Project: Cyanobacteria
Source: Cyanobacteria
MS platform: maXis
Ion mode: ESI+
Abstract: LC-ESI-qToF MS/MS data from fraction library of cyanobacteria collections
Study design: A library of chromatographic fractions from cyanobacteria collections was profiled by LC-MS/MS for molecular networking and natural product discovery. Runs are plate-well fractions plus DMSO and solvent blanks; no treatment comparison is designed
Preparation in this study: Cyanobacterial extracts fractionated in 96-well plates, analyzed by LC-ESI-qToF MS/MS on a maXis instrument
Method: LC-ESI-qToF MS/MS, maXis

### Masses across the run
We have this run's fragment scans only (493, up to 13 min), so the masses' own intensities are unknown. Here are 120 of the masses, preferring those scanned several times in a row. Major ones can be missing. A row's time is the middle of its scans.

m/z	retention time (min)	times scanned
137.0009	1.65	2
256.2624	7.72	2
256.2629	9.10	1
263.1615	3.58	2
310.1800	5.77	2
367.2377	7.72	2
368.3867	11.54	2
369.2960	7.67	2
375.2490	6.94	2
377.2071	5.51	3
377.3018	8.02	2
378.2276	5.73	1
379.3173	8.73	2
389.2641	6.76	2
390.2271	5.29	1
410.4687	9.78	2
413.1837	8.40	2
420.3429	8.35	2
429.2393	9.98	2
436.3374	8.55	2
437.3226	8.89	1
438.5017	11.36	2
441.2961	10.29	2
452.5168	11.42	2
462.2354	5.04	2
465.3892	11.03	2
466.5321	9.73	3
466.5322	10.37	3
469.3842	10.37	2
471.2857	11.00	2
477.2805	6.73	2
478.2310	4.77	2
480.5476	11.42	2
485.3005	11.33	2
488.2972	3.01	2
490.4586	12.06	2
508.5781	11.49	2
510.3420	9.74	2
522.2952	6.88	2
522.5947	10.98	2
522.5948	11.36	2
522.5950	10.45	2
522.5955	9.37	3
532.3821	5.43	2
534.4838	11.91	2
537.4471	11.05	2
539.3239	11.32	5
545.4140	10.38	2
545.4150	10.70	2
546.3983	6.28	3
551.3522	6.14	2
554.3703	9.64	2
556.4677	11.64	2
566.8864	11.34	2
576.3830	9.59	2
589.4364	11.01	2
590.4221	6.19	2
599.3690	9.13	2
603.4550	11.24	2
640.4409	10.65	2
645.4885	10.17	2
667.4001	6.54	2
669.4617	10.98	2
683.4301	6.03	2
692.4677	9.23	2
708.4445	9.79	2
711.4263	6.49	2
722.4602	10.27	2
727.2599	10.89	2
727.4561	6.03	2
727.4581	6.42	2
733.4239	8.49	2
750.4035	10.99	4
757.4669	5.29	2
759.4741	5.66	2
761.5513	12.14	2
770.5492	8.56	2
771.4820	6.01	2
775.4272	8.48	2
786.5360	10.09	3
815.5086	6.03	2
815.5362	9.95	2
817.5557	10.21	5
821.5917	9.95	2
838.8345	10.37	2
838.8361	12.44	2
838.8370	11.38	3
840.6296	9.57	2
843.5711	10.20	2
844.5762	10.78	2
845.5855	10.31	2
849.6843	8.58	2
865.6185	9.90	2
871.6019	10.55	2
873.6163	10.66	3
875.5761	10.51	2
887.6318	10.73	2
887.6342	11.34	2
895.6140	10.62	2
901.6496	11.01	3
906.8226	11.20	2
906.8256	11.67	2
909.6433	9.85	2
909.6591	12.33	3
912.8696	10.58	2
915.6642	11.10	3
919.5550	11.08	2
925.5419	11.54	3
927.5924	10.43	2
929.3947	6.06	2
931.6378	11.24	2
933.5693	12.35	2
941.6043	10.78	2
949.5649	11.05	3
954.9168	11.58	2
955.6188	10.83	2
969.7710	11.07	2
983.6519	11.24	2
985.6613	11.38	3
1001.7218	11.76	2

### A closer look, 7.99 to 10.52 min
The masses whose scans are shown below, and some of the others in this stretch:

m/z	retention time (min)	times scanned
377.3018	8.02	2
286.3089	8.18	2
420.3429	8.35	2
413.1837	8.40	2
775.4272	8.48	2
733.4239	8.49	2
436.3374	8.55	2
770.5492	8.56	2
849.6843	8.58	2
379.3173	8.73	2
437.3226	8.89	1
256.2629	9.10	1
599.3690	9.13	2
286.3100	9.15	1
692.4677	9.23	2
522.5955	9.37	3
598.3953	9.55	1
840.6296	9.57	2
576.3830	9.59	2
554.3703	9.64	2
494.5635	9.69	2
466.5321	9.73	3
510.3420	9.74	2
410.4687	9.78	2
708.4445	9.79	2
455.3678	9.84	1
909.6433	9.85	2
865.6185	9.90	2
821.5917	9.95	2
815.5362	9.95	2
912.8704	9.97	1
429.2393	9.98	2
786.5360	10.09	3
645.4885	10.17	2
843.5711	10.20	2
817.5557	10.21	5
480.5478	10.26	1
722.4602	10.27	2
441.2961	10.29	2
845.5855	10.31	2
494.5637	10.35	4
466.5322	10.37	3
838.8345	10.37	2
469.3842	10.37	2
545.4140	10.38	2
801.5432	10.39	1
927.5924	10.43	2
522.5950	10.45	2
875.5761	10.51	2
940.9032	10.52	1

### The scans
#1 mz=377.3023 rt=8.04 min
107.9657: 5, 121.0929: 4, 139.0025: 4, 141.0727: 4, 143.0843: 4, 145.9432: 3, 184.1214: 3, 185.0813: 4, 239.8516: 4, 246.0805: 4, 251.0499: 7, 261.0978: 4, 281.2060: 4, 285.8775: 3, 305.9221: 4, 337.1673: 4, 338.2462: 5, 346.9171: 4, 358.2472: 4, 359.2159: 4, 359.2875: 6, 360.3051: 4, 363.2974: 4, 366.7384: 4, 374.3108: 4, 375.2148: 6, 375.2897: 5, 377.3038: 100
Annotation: Ion formula probably C22H42NaO3+. This ion alone may not settle the call.

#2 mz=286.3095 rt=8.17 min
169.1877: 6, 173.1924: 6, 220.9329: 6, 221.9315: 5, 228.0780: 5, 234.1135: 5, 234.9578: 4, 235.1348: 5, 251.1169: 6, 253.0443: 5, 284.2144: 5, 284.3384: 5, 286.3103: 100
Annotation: Ion formula probably C18H40NO+. A better scan would help confirm this.

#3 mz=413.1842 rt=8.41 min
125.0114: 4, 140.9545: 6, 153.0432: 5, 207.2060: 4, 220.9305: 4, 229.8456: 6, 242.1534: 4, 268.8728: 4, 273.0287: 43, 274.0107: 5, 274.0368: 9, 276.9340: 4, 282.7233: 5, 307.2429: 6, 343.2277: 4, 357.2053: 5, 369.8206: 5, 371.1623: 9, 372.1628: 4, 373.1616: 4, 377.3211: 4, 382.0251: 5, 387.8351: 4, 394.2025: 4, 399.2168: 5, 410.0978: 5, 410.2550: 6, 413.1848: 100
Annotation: Tentatively Isodecyl diphenyl phosphate, CC(C)CCCCCCCOP(=O)(Oc1ccccc1)Oc1ccccc1 (C22H31O4P, [M+Na]+).

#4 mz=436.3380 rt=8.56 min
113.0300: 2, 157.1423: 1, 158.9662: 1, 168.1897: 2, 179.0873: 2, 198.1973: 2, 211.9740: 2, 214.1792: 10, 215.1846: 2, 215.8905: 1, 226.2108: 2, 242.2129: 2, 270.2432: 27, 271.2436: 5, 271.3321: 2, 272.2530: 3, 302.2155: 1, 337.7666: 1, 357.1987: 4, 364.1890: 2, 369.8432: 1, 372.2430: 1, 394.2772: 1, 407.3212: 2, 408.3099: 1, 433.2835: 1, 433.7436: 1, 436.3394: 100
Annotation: Ion formula probably C24H47NNaO4+. This ion alone may not settle the call. Confidence 0.77.
Peaks:
- m/z 214.1792 C12H24NO2+
- m/z 242.2129 C14H28NO2+
- m/z 270.2432 C16H32NO2+
- m/z 408.3099 C22H43NNaO4+
- m/z 436.3394 C24H47NNaO4+ (precursor)

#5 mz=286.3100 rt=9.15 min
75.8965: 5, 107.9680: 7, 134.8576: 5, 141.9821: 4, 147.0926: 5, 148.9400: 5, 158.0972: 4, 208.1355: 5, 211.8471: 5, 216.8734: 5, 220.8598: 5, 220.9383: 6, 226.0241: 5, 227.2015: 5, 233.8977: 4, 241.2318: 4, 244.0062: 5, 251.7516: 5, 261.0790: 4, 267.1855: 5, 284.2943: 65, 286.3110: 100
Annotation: Ion formula C18H40NO+; adduct and structure open. A better scan would help confirm this.

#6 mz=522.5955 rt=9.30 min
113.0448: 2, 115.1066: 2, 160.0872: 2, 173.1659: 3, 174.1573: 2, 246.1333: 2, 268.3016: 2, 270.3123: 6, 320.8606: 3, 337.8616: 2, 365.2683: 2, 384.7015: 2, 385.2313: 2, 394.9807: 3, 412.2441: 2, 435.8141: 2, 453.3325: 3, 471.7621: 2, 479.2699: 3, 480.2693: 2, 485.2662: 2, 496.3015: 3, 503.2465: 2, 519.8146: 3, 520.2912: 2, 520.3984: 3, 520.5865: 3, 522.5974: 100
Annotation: Ion formula probably C36H76N+. A better scan would help confirm this.

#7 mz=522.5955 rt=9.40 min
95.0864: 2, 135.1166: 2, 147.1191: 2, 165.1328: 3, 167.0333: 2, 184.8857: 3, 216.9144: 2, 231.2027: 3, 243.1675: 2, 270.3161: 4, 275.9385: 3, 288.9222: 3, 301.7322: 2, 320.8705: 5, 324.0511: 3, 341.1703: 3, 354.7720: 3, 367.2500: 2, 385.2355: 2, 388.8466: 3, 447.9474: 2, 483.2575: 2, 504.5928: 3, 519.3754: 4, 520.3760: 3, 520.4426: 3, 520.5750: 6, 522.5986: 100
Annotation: Ion formula probably C36H76N+. A better scan would help confirm this.

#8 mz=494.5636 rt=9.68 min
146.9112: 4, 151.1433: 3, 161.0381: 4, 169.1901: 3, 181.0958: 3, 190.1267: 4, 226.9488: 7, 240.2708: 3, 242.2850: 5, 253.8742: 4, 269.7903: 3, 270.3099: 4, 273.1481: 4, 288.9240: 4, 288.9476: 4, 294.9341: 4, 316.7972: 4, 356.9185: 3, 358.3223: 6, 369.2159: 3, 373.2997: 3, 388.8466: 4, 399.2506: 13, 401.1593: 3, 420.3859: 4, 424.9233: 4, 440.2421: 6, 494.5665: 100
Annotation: Ion formula probably C34H72N+. A better scan would help confirm this.

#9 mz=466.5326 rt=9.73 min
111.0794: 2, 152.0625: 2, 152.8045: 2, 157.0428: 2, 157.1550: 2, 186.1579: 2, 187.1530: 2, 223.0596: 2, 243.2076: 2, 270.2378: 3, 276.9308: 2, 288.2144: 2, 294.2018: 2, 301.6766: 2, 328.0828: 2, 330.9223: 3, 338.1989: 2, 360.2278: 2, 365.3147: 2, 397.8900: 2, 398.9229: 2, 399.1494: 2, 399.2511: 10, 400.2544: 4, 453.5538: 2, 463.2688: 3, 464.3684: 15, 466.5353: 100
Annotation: Ion formula probably C32H68N+. A better scan would help confirm this.

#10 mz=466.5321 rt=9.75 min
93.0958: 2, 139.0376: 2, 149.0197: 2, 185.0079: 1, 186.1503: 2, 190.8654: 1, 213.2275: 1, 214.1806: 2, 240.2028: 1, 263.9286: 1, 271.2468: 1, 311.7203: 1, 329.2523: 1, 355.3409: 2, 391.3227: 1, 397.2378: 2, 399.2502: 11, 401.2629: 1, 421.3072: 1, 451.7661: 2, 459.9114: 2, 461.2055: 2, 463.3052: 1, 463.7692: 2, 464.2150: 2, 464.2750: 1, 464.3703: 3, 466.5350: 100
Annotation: Ion formula probably C32H68N+. A better scan would help confirm this.

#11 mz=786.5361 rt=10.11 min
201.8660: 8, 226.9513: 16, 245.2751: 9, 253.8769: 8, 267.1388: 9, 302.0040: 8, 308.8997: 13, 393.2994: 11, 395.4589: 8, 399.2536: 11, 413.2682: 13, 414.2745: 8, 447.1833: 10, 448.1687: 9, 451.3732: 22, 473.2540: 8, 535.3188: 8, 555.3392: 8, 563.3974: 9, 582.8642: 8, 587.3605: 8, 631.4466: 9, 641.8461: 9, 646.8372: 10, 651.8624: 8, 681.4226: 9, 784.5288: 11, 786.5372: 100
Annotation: Ion formula probably C40H77NNaO12+. This ion alone may not settle the call. Confidence 0.59.
Peaks:
- m/z 267.1388 C18H19O2+
- m/z 395.4589 C28H59+
- m/z 447.1833 C18H32NaO11+
- m/z 473.2540 C20H41O12+
- m/z 555.3392 C26H51O12+
- m/z 563.3974 C31H56NaO7+
- m/z 631.4466 C34H63O10+
- m/z 786.5372 C40H77NNaO12+ (precursor)

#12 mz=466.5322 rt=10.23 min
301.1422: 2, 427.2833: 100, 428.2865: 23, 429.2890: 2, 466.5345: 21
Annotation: Ion formula probably C32H68N+. A better scan would help confirm this. Much of the strong signal is not assigned to this ion.

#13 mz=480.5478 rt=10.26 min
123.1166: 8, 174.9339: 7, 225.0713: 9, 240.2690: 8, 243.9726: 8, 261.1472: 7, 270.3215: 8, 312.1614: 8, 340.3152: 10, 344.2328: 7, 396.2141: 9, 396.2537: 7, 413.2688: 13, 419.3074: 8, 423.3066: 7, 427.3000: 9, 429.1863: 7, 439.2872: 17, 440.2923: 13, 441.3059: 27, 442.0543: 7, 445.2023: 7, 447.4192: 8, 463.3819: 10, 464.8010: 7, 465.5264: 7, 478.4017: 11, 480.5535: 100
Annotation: Ion formula probably C33H70N+. A better scan would help confirm this.

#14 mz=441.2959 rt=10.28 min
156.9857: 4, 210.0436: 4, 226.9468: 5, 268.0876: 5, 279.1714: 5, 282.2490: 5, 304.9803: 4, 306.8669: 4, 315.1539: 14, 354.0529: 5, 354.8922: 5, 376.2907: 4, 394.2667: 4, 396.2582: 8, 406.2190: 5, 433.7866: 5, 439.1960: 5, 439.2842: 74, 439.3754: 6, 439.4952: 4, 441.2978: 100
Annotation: Ion formula probably C26H42NaO4+. A better scan would help confirm this.

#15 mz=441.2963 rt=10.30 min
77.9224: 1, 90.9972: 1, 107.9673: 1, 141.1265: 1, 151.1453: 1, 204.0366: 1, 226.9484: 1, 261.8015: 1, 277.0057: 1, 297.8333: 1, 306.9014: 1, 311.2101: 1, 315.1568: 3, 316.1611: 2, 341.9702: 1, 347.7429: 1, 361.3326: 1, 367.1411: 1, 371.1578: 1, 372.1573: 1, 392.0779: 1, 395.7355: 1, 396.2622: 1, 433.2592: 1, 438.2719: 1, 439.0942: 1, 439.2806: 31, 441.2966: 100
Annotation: Ion formula probably C26H42NaO4+. A better scan would help confirm this.

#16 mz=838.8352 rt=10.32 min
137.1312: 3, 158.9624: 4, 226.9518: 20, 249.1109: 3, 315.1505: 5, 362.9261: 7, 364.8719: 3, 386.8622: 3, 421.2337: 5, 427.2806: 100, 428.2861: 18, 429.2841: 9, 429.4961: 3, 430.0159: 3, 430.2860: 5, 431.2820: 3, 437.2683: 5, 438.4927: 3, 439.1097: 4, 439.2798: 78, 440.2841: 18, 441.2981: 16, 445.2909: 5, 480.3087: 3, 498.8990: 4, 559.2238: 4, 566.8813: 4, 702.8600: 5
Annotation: Likely salt cluster ion. A better scan would help confirm this. Confidence 0.91.

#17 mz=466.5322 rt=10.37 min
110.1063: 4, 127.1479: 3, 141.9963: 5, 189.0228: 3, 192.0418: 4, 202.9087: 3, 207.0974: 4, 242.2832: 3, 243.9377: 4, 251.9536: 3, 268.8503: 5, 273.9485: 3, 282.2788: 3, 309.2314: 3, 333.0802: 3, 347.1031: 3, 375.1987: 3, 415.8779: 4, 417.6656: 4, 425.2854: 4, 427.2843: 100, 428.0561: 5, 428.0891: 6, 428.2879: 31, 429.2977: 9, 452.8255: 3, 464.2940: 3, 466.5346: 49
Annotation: Ion formula probably C32H68N+. A better scan would help confirm this. Much of the strong signal is not assigned to this ion.

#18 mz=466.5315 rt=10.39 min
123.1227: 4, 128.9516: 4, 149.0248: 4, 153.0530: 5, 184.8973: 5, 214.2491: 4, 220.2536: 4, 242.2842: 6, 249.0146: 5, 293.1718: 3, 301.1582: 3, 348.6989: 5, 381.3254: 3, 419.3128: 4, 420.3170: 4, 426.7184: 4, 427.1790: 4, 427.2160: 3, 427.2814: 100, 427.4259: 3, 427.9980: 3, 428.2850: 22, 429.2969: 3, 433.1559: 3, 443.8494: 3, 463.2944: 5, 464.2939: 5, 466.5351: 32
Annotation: Ion formula probably C32H68N+. A better scan would help confirm this. Much of the strong signal is not assigned to this ion.

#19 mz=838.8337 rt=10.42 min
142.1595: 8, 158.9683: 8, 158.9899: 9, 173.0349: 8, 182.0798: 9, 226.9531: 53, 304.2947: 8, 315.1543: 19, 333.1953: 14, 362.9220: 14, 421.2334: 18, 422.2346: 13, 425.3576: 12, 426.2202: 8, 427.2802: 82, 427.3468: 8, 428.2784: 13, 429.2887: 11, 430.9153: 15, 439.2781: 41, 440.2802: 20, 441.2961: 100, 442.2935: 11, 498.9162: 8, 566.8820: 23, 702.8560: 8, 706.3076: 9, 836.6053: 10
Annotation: Likely salt cluster ion. A better scan would help confirm this. Confidence 0.74.

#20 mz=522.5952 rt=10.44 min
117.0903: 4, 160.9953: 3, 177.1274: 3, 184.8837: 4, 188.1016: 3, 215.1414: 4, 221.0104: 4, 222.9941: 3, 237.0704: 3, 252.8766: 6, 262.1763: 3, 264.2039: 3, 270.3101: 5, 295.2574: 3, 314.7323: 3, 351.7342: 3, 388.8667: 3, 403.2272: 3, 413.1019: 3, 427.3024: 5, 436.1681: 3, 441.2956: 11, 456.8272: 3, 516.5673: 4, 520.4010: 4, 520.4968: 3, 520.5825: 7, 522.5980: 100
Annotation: Ion formula probably C36H76N+. A better scan would help confirm this.

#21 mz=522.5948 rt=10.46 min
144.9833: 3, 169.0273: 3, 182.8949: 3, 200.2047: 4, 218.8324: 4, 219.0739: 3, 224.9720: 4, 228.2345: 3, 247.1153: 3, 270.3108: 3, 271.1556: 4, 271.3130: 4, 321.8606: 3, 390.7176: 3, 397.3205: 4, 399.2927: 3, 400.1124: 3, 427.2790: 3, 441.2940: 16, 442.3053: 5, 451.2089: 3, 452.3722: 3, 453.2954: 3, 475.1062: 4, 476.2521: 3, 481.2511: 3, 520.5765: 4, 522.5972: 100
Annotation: Ion formula probably C36H76N+. A better scan would help confirm this.

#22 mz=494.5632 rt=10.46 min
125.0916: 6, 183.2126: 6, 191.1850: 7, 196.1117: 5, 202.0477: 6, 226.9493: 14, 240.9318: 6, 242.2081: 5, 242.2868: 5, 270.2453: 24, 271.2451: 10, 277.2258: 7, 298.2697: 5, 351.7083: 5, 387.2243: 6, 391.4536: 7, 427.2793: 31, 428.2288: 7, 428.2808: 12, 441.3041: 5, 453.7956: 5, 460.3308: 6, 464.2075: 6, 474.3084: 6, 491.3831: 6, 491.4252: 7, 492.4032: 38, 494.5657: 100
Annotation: Ion formula probably C34H72N+. A better scan would help confirm this. Much of the strong signal is not assigned to this ion.

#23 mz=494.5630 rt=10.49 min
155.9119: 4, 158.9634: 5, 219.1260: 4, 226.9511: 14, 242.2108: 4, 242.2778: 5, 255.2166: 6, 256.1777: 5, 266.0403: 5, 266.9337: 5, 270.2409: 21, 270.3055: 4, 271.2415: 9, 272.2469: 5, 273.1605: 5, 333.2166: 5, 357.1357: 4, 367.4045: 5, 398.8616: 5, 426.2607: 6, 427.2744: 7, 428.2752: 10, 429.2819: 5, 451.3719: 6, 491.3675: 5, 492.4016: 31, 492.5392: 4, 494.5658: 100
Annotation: Ion formula probably C34H72N+. A better scan would help confirm this.

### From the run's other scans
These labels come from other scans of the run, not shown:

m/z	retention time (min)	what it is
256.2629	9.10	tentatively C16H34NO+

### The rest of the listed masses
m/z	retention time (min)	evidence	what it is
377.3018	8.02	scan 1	tentatively C22H42NaO3+
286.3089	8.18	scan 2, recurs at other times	tentatively C18H40NO+ (perhaps background, or a peak's tail)
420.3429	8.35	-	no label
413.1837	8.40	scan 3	tentatively Isodecyl diphenyl phosphate, C22H31O4P [M+Na]+, usually a lab contaminant
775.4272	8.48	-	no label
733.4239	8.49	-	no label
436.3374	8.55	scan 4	tentatively C24H47NNaO4+
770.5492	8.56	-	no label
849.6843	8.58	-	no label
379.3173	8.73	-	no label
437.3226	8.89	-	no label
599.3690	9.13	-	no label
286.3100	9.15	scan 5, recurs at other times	probably C18H40NO+ (perhaps background, or a peak's tail)
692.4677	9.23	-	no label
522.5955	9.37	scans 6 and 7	tentatively C36H76N+
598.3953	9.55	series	likely a PEG-type polymer or detergent, in a series 44.026 Da apart in neutral mass
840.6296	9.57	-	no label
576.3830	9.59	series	likely a PEG-type polymer or detergent, in a series 44.026 Da apart in neutral mass
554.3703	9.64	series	likely a PEG-type polymer or detergent, in a series 44.026 Da apart in neutral mass
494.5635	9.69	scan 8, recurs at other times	tentatively C34H72N+ (perhaps background, or a peak's tail)
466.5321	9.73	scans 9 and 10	tentatively C32H68N+
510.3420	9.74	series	likely a PEG-type polymer or detergent, in a series 44.026 Da apart in neutral mass
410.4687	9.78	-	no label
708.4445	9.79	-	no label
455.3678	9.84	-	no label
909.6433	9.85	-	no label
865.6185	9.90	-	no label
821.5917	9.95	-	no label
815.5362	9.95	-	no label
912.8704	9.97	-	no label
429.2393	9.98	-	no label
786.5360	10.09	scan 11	tentatively C40H77NNaO12+
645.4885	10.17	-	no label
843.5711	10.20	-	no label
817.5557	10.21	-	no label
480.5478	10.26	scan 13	tentatively C33H70N+
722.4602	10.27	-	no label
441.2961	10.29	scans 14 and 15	tentatively C26H42NaO4+
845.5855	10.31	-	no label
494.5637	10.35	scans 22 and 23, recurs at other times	tentatively C34H72N+ (the spectrum may be mixed) (perhaps background, or a peak's tail)
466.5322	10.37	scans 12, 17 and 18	tentatively C32H68N+ (the spectrum may be mixed)
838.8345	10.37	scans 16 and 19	probably a salt cluster ion
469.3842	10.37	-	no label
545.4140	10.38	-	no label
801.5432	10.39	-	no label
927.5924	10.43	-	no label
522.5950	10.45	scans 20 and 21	tentatively C36H76N+
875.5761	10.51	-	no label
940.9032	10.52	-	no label